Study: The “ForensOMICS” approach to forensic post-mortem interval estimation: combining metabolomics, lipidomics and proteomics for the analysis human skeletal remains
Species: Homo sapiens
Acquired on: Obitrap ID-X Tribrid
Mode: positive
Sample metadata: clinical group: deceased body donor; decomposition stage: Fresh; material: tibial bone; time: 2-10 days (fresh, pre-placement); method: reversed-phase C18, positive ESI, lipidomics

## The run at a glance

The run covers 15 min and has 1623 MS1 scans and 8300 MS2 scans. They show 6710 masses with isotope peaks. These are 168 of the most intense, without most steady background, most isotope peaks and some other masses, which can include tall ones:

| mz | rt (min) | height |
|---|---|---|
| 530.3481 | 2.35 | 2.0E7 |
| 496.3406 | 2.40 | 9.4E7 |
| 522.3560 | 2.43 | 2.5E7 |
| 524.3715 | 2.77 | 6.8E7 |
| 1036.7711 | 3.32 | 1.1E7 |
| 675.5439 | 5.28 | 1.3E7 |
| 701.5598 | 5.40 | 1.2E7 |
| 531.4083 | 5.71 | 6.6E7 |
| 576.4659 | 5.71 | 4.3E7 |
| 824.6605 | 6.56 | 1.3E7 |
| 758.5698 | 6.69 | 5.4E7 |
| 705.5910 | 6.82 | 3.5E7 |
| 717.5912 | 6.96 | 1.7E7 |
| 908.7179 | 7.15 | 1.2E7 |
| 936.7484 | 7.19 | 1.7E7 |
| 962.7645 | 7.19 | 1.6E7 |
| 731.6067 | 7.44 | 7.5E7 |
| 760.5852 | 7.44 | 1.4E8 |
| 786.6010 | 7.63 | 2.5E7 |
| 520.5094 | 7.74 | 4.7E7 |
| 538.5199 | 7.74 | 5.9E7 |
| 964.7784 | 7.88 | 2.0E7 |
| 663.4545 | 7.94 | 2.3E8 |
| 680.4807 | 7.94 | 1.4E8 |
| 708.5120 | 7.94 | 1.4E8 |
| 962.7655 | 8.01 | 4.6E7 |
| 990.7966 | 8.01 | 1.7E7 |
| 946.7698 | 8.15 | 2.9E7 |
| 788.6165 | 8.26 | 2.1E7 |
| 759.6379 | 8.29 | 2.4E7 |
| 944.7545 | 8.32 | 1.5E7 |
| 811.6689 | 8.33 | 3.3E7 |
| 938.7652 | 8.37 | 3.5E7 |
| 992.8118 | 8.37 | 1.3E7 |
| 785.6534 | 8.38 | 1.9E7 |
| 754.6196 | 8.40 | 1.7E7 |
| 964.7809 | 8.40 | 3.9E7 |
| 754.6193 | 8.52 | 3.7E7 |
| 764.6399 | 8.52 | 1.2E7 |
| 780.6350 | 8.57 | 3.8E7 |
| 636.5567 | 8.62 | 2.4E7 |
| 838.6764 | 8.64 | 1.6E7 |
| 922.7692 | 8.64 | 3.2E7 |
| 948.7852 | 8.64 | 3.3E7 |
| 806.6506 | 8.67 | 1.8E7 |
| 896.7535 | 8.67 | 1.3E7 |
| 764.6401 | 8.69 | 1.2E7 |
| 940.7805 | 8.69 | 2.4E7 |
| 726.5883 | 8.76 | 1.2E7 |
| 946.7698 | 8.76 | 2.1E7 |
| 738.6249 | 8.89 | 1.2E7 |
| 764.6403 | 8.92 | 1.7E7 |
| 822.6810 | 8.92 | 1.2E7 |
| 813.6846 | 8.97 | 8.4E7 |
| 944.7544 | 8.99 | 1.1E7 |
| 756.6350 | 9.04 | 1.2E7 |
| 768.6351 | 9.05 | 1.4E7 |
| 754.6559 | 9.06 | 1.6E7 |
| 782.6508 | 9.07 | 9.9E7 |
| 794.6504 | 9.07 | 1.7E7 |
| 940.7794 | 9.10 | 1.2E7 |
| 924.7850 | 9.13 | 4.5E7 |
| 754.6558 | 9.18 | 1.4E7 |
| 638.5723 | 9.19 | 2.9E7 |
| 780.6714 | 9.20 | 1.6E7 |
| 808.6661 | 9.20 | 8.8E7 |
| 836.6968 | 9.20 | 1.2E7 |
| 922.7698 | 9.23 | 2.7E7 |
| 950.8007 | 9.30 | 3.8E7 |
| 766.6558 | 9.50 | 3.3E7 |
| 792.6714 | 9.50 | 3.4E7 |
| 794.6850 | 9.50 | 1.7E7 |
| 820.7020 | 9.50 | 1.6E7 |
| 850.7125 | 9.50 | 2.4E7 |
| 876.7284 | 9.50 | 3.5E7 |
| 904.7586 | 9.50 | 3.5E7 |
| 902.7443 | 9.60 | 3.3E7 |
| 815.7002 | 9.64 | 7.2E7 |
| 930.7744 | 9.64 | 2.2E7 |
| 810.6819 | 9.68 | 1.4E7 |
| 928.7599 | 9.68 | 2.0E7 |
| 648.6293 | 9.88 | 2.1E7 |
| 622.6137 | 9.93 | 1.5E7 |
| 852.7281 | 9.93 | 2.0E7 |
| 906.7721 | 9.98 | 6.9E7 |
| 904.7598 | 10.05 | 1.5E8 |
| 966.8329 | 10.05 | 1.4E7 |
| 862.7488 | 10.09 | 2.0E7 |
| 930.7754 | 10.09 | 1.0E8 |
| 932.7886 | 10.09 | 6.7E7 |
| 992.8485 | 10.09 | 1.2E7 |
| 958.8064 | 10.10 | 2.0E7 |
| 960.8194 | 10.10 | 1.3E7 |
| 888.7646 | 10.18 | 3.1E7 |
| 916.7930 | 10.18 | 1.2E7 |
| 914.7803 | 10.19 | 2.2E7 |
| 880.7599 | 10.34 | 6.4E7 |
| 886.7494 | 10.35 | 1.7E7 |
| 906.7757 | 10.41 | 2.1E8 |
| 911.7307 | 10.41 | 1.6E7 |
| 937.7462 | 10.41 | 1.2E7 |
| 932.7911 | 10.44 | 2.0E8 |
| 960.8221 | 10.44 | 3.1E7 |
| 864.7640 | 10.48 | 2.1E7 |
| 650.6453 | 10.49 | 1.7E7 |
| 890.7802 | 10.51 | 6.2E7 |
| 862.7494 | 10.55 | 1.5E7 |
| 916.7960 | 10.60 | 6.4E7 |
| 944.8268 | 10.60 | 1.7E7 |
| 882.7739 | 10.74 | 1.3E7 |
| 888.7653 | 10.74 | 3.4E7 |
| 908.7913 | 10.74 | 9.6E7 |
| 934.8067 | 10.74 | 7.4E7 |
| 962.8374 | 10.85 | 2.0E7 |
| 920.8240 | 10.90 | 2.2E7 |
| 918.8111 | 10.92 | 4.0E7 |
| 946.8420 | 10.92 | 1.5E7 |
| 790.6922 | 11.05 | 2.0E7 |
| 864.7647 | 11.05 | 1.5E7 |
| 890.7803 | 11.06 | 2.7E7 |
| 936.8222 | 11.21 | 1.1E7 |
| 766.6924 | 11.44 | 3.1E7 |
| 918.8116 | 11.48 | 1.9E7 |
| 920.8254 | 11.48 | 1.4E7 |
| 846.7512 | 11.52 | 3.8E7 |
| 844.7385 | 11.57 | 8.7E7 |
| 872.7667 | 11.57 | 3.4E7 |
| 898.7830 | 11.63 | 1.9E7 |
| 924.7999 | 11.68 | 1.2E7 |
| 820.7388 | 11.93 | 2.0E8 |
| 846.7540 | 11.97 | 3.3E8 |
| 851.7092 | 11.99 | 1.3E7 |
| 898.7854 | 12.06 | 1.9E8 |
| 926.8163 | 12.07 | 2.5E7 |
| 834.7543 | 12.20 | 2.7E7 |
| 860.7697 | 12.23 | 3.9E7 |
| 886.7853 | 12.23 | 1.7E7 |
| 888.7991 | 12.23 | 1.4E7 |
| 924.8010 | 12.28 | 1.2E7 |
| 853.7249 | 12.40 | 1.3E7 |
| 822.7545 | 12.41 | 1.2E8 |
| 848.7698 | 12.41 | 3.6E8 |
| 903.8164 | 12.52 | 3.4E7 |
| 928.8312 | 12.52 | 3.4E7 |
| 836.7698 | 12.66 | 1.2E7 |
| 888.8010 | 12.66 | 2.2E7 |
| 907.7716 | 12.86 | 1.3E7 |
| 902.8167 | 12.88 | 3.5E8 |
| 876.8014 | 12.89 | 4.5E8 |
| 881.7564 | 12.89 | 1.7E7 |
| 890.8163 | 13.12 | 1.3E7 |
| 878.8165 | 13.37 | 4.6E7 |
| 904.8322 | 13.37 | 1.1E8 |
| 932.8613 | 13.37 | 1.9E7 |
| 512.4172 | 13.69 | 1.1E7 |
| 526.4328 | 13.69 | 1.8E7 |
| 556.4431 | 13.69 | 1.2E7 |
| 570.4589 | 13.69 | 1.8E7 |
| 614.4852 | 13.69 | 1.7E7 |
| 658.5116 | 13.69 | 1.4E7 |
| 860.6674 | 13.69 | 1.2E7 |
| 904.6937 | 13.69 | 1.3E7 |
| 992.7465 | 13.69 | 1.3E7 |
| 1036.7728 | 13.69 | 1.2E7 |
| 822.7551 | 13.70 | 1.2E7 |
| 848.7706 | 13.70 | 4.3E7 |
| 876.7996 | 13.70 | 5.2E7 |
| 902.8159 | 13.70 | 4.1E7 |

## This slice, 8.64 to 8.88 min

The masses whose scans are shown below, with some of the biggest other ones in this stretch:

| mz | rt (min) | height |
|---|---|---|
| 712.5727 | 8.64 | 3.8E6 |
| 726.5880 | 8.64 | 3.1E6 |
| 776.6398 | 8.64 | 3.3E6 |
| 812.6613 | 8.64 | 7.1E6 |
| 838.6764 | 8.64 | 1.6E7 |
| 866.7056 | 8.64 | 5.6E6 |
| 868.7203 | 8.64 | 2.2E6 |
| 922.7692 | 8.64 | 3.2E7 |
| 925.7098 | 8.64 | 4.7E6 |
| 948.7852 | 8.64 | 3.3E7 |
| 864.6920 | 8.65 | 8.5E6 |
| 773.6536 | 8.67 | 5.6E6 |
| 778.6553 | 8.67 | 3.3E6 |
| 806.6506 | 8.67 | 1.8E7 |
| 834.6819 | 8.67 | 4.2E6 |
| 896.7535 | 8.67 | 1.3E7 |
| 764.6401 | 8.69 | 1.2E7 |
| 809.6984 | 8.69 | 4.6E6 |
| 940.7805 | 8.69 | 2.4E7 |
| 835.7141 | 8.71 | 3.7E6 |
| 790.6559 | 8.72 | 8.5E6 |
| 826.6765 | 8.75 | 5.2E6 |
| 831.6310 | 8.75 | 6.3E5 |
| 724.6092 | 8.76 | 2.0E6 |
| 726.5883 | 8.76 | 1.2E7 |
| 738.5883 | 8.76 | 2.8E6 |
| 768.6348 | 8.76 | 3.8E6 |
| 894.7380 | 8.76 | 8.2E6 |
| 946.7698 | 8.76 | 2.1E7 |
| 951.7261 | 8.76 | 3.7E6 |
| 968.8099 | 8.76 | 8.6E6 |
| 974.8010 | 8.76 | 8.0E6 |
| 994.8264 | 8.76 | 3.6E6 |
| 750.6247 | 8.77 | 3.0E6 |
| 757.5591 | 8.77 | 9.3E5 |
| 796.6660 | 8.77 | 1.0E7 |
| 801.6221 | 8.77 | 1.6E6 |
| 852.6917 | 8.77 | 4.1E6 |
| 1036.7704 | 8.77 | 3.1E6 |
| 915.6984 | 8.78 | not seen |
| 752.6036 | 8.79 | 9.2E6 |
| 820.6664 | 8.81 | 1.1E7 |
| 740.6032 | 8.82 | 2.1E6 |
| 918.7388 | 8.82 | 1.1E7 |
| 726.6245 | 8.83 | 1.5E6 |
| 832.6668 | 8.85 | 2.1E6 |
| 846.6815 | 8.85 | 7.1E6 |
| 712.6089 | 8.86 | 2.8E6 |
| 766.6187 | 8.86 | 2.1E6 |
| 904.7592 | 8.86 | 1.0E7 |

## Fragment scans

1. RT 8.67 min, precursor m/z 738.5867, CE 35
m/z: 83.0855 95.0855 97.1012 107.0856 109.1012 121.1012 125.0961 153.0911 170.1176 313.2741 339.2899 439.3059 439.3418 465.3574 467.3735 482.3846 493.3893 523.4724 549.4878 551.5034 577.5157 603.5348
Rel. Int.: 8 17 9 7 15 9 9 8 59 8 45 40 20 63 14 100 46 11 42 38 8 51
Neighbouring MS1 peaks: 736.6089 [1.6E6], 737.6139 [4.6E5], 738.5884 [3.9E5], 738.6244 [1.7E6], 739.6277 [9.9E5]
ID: Ion formula probably C43H80NO8+. A better scan would help confirm this. Confidence 0.90. The spectrum may be mixed.
Fragment ions: 83.0855 C6H11+ | 95.0855 C7H11+ | 97.1012 C7H13+ | 107.0856 C8H11+ | 109.1012 C8H13+ | 125.0961 C8H13O+ | 153.0911 C9H13O2+ | 170.1176 C9H16NO2+ | 313.2741 C19H37O3+ | 339.2899 C21H39O3+ | 439.3059 C25H43O6+ | 439.3418 C26H47O5+ | 465.3574 C28H49O5+ | 467.3735 C28H51O5+ | 482.3846 C28H52NO5+ | 493.3893 C30H53O5+ | 523.4724 C33H63O4+ | 549.4878 C35H65O4+ (C8H15NO4 lost) | 551.5034 C35H67O4+ (C8H13NO4 lost) | 577.5157 C37H69O4+ (C6H11NO4 lost) | 603.5348 C39H71O4+ (C4H9NO4 lost)

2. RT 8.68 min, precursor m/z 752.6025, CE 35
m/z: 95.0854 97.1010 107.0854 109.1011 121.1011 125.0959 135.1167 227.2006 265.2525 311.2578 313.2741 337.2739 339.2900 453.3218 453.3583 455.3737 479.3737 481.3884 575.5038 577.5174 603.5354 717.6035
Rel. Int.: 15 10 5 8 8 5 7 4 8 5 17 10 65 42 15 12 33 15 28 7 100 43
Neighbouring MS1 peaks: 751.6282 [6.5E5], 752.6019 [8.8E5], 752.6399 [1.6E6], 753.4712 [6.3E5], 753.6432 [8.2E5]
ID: Ion formula probably C44H82NO8+. The spectrum may be mixed.
Fragment ions: 95.0854 C7H11+ | 97.1010 C7H13+ | 107.0854 C8H11+ | 109.1011 C8H13+ | 125.0959 C8H13O+ | 135.1167 C10H15+ | 227.2006 C14H27O2+ | 265.2525 C18H33O+ | 311.2578 C19H35O3+ | 313.2741 C19H37O3+ | 337.2739 C21H37O3+ | 339.2900 C21H39O3+ | 453.3218 C26H45O6+ | 453.3583 C27H49O5+ | 455.3737 C27H51O5+ | 479.3737 C29H51O5+ | 481.3884 C29H53O5+ | 575.5038 C37H67O4+ (C7H15NO4 lost) | 577.5174 C37H69O4+ (C7H13NO4 lost) | 603.5354 C39H71O4+ (C5H11NO4 lost)

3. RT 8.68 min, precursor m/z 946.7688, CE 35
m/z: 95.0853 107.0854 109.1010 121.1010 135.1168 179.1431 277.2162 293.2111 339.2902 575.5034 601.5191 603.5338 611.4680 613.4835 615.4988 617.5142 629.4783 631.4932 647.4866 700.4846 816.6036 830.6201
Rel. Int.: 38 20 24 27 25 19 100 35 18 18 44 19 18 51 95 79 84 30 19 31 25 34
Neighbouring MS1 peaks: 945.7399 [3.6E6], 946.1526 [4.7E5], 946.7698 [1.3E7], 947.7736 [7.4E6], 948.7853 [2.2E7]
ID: Ion formula probably C57H104NO9+.
Fragment ions: 95.0853 C7H11+ | 107.0854 C8H11+ | 109.1010 C8H13+ | 135.1168 C10H15+ | 179.1431 C12H19O+ | 277.2162 C18H29O2+ | 293.2111 C18H29O3+ | 339.2902 C21H39O3+ | 575.5034 C37H67O4+ | 601.5191 C39H69O4+ | 603.5338 C39H71O4+ | 613.4835 C39H65O5+ | 615.4988 C39H67O5+ | 617.5142 C39H69O5+ | 629.4783 C39H65O6+ | 631.4932 C39H67O6+ | 647.4866 C39H67O7+

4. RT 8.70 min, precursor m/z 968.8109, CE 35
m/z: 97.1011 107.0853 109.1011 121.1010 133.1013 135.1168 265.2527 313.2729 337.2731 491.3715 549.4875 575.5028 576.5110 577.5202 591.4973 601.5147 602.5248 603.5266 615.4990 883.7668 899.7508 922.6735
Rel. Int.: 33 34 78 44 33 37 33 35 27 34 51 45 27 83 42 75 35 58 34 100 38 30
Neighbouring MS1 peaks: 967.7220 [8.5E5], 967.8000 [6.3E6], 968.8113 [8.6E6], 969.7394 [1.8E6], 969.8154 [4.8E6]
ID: Fragments with one fitting formula: 135.1168 C10H15+, 109.1011 C8H13+, 107.0853 C8H11+, 97.1011 C7H13+.

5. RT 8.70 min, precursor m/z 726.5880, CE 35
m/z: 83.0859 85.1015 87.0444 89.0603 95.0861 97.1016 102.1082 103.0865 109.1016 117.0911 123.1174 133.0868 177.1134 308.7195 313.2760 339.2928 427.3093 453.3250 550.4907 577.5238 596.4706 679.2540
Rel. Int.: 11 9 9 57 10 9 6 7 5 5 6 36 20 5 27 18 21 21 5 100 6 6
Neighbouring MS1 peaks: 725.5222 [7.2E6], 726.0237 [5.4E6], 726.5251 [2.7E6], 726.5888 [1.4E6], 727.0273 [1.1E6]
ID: Composition C42H80NO8+; not identified further. A better scan would help confirm this. Confidence 0.91. The spectrum may be mixed.
Fragment ions: 83.0859 C6H11+ | 85.1015 C6H13+ | 87.0444 C4H7O2+ | 95.0861 C7H11+ | 97.1016 C7H13+ | 109.1016 C8H13+ | 117.0911 C6H13O2+ | 123.1174 C9H15+ | 313.2760 C22H35N+• | 339.2928 C24H37N+• | 577.5238 C40H67NO+•

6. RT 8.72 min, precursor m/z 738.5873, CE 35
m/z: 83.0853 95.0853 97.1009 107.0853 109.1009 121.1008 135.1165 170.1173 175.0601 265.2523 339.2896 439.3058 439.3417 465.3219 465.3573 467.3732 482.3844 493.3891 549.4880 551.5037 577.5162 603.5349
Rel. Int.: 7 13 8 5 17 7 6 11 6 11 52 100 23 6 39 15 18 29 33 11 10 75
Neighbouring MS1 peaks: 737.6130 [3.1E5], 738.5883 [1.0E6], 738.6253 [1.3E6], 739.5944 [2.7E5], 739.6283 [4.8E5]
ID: Ion formula probably C43H80NO8+.
Fragment ions: 83.0853 C6H11+ | 95.0853 C7H11+ | 97.1009 C7H13+ | 107.0853 C8H11+ | 109.1009 C8H13+ | 135.1165 C10H15+ | 170.1173 C9H16NO2+ | 175.0601 C7H11O5+ | 265.2523 C18H33O+ | 339.2896 C21H39O3+ | 439.3058 C25H43O6+ | 439.3417 C26H47O5+ | 465.3219 C27H45O6+ | 465.3573 C28H49O5+ | 467.3732 C28H51O5+ | 482.3844 C28H52NO5+ | 493.3891 C30H53O5+ | 549.4880 C35H65O4+ (C8H15NO4 lost) | 551.5037 C35H67O4+ (C8H13NO4 lost) | 577.5162 C37H69O4+ (C6H11NO4 lost) | 603.5349 C39H71O4+ (C4H9NO4 lost)

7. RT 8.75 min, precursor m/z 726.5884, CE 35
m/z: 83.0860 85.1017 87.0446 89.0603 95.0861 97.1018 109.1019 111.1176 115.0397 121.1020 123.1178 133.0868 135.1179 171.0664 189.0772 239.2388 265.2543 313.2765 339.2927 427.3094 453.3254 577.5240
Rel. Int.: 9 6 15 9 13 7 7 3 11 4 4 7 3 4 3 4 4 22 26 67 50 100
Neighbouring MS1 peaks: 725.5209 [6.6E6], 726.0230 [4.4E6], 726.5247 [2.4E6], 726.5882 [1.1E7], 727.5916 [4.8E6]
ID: Composition C42H80NO8+; not identified further. Confidence 0.93. Likely class: Glycerolipids.
Fragment ions: 83.0860 C6H11+ | 85.1017 C6H13+ | 87.0446 C4H7O2+ | 95.0861 C7H11+ | 97.1018 C7H13+ | 109.1019 C8H13+ | 115.0397 C5H7O3+ | 313.2765 C22H35N+• | 339.2927 C24H37N+• | 577.5240 C40H67NO+•

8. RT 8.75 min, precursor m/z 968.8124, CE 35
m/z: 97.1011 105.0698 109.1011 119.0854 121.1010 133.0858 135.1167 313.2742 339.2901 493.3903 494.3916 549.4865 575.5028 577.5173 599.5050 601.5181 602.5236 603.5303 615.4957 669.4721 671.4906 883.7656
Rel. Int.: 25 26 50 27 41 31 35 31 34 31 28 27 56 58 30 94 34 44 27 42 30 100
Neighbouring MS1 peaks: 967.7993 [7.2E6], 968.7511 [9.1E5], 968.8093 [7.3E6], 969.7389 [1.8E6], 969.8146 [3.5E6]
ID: Fragments with one fitting formula: 135.1167 C10H15+, 119.0854 C9H11+, 109.1011 C8H13+, 105.0698 C8H9+, 97.1011 C7H13+.

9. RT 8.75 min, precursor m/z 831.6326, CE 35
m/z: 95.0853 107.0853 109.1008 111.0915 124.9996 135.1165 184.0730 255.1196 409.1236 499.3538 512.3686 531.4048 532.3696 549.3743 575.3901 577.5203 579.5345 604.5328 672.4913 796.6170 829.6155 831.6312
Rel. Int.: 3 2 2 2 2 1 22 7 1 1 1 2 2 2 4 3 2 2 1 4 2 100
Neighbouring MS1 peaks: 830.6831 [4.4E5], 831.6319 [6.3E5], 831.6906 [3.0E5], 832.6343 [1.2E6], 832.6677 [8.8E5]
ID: Fragments with one fitting formula: 135.1165 C10H15+, 111.0915 C6H11N2+, 109.1008 C8H13+, 107.0853 C8H11+, 95.0853 C7H11+.

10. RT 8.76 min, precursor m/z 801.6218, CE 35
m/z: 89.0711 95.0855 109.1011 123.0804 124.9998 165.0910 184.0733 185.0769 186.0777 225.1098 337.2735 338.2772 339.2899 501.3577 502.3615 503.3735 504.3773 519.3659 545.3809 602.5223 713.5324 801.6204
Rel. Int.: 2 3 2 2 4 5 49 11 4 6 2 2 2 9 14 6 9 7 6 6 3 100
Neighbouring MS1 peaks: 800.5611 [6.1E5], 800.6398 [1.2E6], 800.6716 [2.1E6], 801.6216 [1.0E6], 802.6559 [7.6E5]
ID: [M+H]+ of C45H86NO8P; a weak lead is CCCCCC=CCC=CCCCCCCCC(=O)OC(COC(=O)CCCCCCCCCCCCCCCCCCC)COP(=O)(O)OCCN(C)C or something close to it. What was isolated is the M+1 isotope of that ion. Confidence 0.52.

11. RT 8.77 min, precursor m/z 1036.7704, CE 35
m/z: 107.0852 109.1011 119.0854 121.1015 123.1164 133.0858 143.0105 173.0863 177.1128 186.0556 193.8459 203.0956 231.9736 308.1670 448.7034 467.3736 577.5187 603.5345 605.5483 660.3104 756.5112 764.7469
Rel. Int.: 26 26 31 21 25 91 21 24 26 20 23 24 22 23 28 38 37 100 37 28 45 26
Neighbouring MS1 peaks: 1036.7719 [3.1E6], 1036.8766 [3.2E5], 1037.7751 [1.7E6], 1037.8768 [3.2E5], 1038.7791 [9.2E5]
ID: Fragments with one fitting formula: 123.1164 C9H15+, 119.0854 C9H11+, 109.1011 C8H13+, 107.0852 C8H11+.

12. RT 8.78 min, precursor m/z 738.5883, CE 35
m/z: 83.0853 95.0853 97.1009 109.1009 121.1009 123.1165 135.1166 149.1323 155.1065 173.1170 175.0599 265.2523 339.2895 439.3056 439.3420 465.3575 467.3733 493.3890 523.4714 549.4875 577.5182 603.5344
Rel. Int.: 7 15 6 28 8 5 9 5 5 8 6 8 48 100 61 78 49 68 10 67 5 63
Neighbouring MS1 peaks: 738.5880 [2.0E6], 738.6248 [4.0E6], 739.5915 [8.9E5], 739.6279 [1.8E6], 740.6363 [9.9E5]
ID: Ion formula probably C43H80NO8+.
Fragment ions: 83.0853 C6H11+ | 95.0853 C7H11+ | 97.1009 C7H13+ | 109.1009 C8H13+ | 123.1165 C9H15+ | 135.1166 C10H15+ | 149.1323 C11H17+ | 155.1065 C9H15O2+ | 173.1170 C9H17O3+ | 175.0599 C7H11O5+ | 265.2523 C18H33O+ | 339.2895 C21H39O3+ | 439.3056 C25H43O6+ | 439.3420 C26H47O5+ | 465.3575 C28H49O5+ | 467.3733 C28H51O5+ | 493.3890 C30H53O5+ | 523.4714 C33H63O4+ | 549.4875 C35H65O4+ (C8H15NO4 lost) | 577.5182 C37H69O4+ (C6H11NO4 lost) | 603.5344 C39H71O4+ (C4H9NO4 lost)

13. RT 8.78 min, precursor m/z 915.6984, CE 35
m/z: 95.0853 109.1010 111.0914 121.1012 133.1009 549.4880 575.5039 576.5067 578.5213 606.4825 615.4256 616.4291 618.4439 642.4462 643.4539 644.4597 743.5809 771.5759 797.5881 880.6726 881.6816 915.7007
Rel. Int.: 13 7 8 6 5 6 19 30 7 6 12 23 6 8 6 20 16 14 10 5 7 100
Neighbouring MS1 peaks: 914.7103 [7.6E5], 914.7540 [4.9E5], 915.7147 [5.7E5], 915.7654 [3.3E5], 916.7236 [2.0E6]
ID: Fragments with one fitting formula: 111.0914 C6H11N2+, 109.1010 C8H13+, 95.0853 C7H11+.

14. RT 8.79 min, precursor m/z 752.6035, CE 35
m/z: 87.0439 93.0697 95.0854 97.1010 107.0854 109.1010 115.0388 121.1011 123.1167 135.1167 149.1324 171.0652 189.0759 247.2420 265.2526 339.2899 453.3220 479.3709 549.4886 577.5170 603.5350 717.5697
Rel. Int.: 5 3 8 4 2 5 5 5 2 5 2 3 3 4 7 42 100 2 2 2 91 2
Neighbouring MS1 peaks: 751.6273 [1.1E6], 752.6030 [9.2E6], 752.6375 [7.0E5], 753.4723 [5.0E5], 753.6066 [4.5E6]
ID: Ion formula probably C44H82NO8+.
Fragment ions: 87.0439 C4H7O2+ | 95.0854 C7H11+ | 109.1010 C8H13+ | 115.0388 C5H7O3+ | 135.1167 C10H15+ | 265.2526 C18H33O+ | 339.2899 C21H39O3+ | 453.3220 C26H45O6+ | 603.5350 C39H71O4+ (C5H11NO4 lost)

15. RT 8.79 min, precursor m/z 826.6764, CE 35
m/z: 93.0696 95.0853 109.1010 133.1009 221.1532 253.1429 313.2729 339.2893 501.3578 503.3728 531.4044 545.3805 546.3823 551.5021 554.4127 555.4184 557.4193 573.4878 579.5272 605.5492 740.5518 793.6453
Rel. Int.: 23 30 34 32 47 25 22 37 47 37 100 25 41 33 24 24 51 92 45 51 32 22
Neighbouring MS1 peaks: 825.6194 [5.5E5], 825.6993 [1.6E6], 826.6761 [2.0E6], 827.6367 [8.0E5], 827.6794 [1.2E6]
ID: Fragments with one fitting formula: 109.1010 C8H13+, 95.0853 C7H11+, 93.0696 C7H9+.

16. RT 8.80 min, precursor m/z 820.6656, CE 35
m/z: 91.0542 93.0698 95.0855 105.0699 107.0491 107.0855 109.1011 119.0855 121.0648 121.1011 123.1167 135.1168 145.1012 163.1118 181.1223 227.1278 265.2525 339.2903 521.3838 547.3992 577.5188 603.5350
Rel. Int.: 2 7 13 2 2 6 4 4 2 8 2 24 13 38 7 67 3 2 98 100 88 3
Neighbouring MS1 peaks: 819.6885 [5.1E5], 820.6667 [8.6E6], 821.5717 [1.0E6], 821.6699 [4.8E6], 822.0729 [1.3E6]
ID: Ion formula probably C49H90NO8+.
Fragment ions: 93.0698 C7H9+ | 95.0855 C7H11+ | 107.0855 C8H11+ | 109.1011 C8H13+ | 135.1168 C10H15+ | 145.1012 C11H13+ | 163.1118 C11H15O+ | 181.1223 C11H17O2+ | 227.1278 C12H19O4+ | 521.3838 C31H53O6+ | 547.3992 C33H55O6+ | 577.5188 C37H69O4+

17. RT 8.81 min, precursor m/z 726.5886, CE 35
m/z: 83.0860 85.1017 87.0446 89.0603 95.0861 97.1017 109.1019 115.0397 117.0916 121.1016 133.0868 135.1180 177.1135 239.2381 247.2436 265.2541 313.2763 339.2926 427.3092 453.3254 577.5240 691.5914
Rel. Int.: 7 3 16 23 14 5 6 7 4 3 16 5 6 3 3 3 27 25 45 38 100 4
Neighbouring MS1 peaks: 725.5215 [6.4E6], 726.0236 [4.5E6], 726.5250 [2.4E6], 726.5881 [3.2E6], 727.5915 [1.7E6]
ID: Composition C42H80NO8+; not identified further. Confidence 0.93. Likely class: Glycerolipids.
Fragment ions: 83.0860 C6H11+ | 87.0446 C4H7O2+ | 95.0861 C7H11+ | 97.1017 C7H13+ | 109.1019 C8H13+ | 115.0397 C5H7O3+ | 117.0916 C6H13O2+ | 313.2763 C22H35N+• | 339.2926 C24H37N+• | 577.5240 C40H67NO+•

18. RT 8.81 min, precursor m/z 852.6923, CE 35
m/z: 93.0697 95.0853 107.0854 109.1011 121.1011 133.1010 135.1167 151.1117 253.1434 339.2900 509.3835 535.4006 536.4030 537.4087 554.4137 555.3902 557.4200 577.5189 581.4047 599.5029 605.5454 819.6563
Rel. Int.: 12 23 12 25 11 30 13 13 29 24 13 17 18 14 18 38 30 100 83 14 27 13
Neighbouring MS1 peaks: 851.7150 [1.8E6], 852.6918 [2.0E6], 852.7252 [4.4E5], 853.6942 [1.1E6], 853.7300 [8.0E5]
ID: Composition C47H96N3NaO6P+; not identified further. Another ion of the same compound would help confirm this. Confidence 0.93.
Fragment ions: 93.0697 C7H9+ | 95.0853 C7H11+ | 107.0854 C8H11+ | 109.1011 C8H13+ | 135.1167 C10H15+ | 151.1117 C10H15O+ | 535.4006 C29H57N2NaO3P+ | 555.3902 C28H57N2NaO5P+ | 581.4047 C30H59N2NaO5P+

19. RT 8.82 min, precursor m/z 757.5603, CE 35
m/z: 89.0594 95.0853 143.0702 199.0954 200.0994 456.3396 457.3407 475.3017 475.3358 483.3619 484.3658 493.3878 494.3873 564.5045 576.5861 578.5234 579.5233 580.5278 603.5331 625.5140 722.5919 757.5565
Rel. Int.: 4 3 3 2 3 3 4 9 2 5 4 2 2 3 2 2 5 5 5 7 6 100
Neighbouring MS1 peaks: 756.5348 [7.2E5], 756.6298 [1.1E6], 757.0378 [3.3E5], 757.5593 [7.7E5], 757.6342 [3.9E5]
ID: Ion formula probably C44H78NaO8+. The spectrum may be mixed.
Fragment ions: 95.0853 C7H11+ | 143.0702 C7H11O3+ | 199.0954 C10H15O4+ | 475.3017 C26H44NaO6+ | 625.5140 C39H70NaO4+ (C5H8O4 lost) | 757.5565 precursor

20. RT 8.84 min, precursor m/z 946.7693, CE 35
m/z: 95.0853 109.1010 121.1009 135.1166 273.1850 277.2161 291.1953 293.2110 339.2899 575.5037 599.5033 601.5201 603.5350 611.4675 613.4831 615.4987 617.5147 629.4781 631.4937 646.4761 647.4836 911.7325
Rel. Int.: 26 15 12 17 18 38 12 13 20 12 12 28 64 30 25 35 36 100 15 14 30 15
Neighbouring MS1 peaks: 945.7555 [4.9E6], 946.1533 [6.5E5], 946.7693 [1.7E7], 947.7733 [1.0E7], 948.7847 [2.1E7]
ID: Ion formula probably C57H104NO9+.
Fragment ions: 95.0853 C7H11+ | 109.1010 C8H13+ | 135.1166 C10H15+ | 273.1850 C18H25O2+ | 277.2161 C18H29O2+ | 291.1953 C18H27O3+ | 293.2110 C18H29O3+ | 339.2899 C21H39O3+ | 575.5037 C37H67O4+ | 599.5033 C39H67O4+ | 601.5201 C39H69O4+ | 603.5350 C39H71O4+ | 613.4831 C39H65O5+ | 615.4987 C39H67O5+ | 617.5147 C39H69O5+ | 629.4781 C39H65O6+ | 631.4937 C39H67O6+ | 646.4761 C39H66O7+• | 911.7325 C57H99O8+ (H2O + NH3 lost)

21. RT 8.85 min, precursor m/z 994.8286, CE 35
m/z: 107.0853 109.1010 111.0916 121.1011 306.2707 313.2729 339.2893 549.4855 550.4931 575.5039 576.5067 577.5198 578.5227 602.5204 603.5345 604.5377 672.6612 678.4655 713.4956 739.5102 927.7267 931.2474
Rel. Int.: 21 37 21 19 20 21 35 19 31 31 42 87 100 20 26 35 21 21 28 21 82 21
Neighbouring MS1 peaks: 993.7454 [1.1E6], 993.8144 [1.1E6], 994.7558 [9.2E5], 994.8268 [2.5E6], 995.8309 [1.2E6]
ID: Fragments with one fitting formula: 111.0916 C6H11N2+, 109.1010 C8H13+, 107.0853 C8H11+.

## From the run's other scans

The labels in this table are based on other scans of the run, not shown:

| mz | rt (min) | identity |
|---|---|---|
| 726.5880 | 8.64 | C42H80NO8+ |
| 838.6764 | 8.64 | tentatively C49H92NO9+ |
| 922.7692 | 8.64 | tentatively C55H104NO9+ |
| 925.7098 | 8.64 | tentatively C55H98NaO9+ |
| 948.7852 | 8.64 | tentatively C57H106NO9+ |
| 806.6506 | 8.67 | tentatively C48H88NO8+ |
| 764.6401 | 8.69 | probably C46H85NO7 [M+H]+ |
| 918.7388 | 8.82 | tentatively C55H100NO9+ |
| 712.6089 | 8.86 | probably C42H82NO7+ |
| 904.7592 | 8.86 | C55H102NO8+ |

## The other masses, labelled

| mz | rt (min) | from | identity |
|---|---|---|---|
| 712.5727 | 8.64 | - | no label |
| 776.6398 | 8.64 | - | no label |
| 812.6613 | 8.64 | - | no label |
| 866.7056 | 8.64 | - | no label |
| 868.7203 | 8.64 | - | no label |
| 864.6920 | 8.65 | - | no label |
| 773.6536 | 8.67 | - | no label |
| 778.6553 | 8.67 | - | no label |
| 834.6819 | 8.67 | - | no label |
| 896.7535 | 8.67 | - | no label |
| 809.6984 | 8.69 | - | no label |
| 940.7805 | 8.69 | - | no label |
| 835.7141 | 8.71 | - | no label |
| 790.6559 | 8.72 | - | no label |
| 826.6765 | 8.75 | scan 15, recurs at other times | no label (perhaps background, or a peak's tail) |
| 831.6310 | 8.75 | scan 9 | no label |
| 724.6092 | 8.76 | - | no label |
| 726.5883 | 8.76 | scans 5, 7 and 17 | probably C42H80NO8+ (the spectrum may be mixed) |
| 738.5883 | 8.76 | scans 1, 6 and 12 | tentatively C43H80NO8+ (the spectrum may be mixed) |
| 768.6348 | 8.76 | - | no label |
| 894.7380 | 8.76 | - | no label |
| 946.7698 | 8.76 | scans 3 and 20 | tentatively C57H104NO9+ |
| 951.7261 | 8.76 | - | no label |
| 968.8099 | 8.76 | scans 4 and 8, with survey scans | probably an isotope peak of 967.7994 |
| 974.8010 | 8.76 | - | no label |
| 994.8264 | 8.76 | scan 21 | no label |
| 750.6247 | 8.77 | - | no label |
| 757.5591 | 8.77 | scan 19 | tentatively C44H78NaO8+ (the spectrum may be mixed) |
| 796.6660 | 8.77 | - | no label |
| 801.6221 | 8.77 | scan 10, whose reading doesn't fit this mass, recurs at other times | no label (perhaps background, or a peak's tail) |
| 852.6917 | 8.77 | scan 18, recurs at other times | probably C47H96N3NaO6P+ (perhaps background, or a peak's tail) |
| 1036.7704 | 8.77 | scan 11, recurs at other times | no label (perhaps background, or a peak's tail) |
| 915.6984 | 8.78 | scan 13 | no label |
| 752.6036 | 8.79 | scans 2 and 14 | tentatively C44H82NO8+ (the spectrum may be mixed) |
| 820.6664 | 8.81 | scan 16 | tentatively C49H90NO8+ |
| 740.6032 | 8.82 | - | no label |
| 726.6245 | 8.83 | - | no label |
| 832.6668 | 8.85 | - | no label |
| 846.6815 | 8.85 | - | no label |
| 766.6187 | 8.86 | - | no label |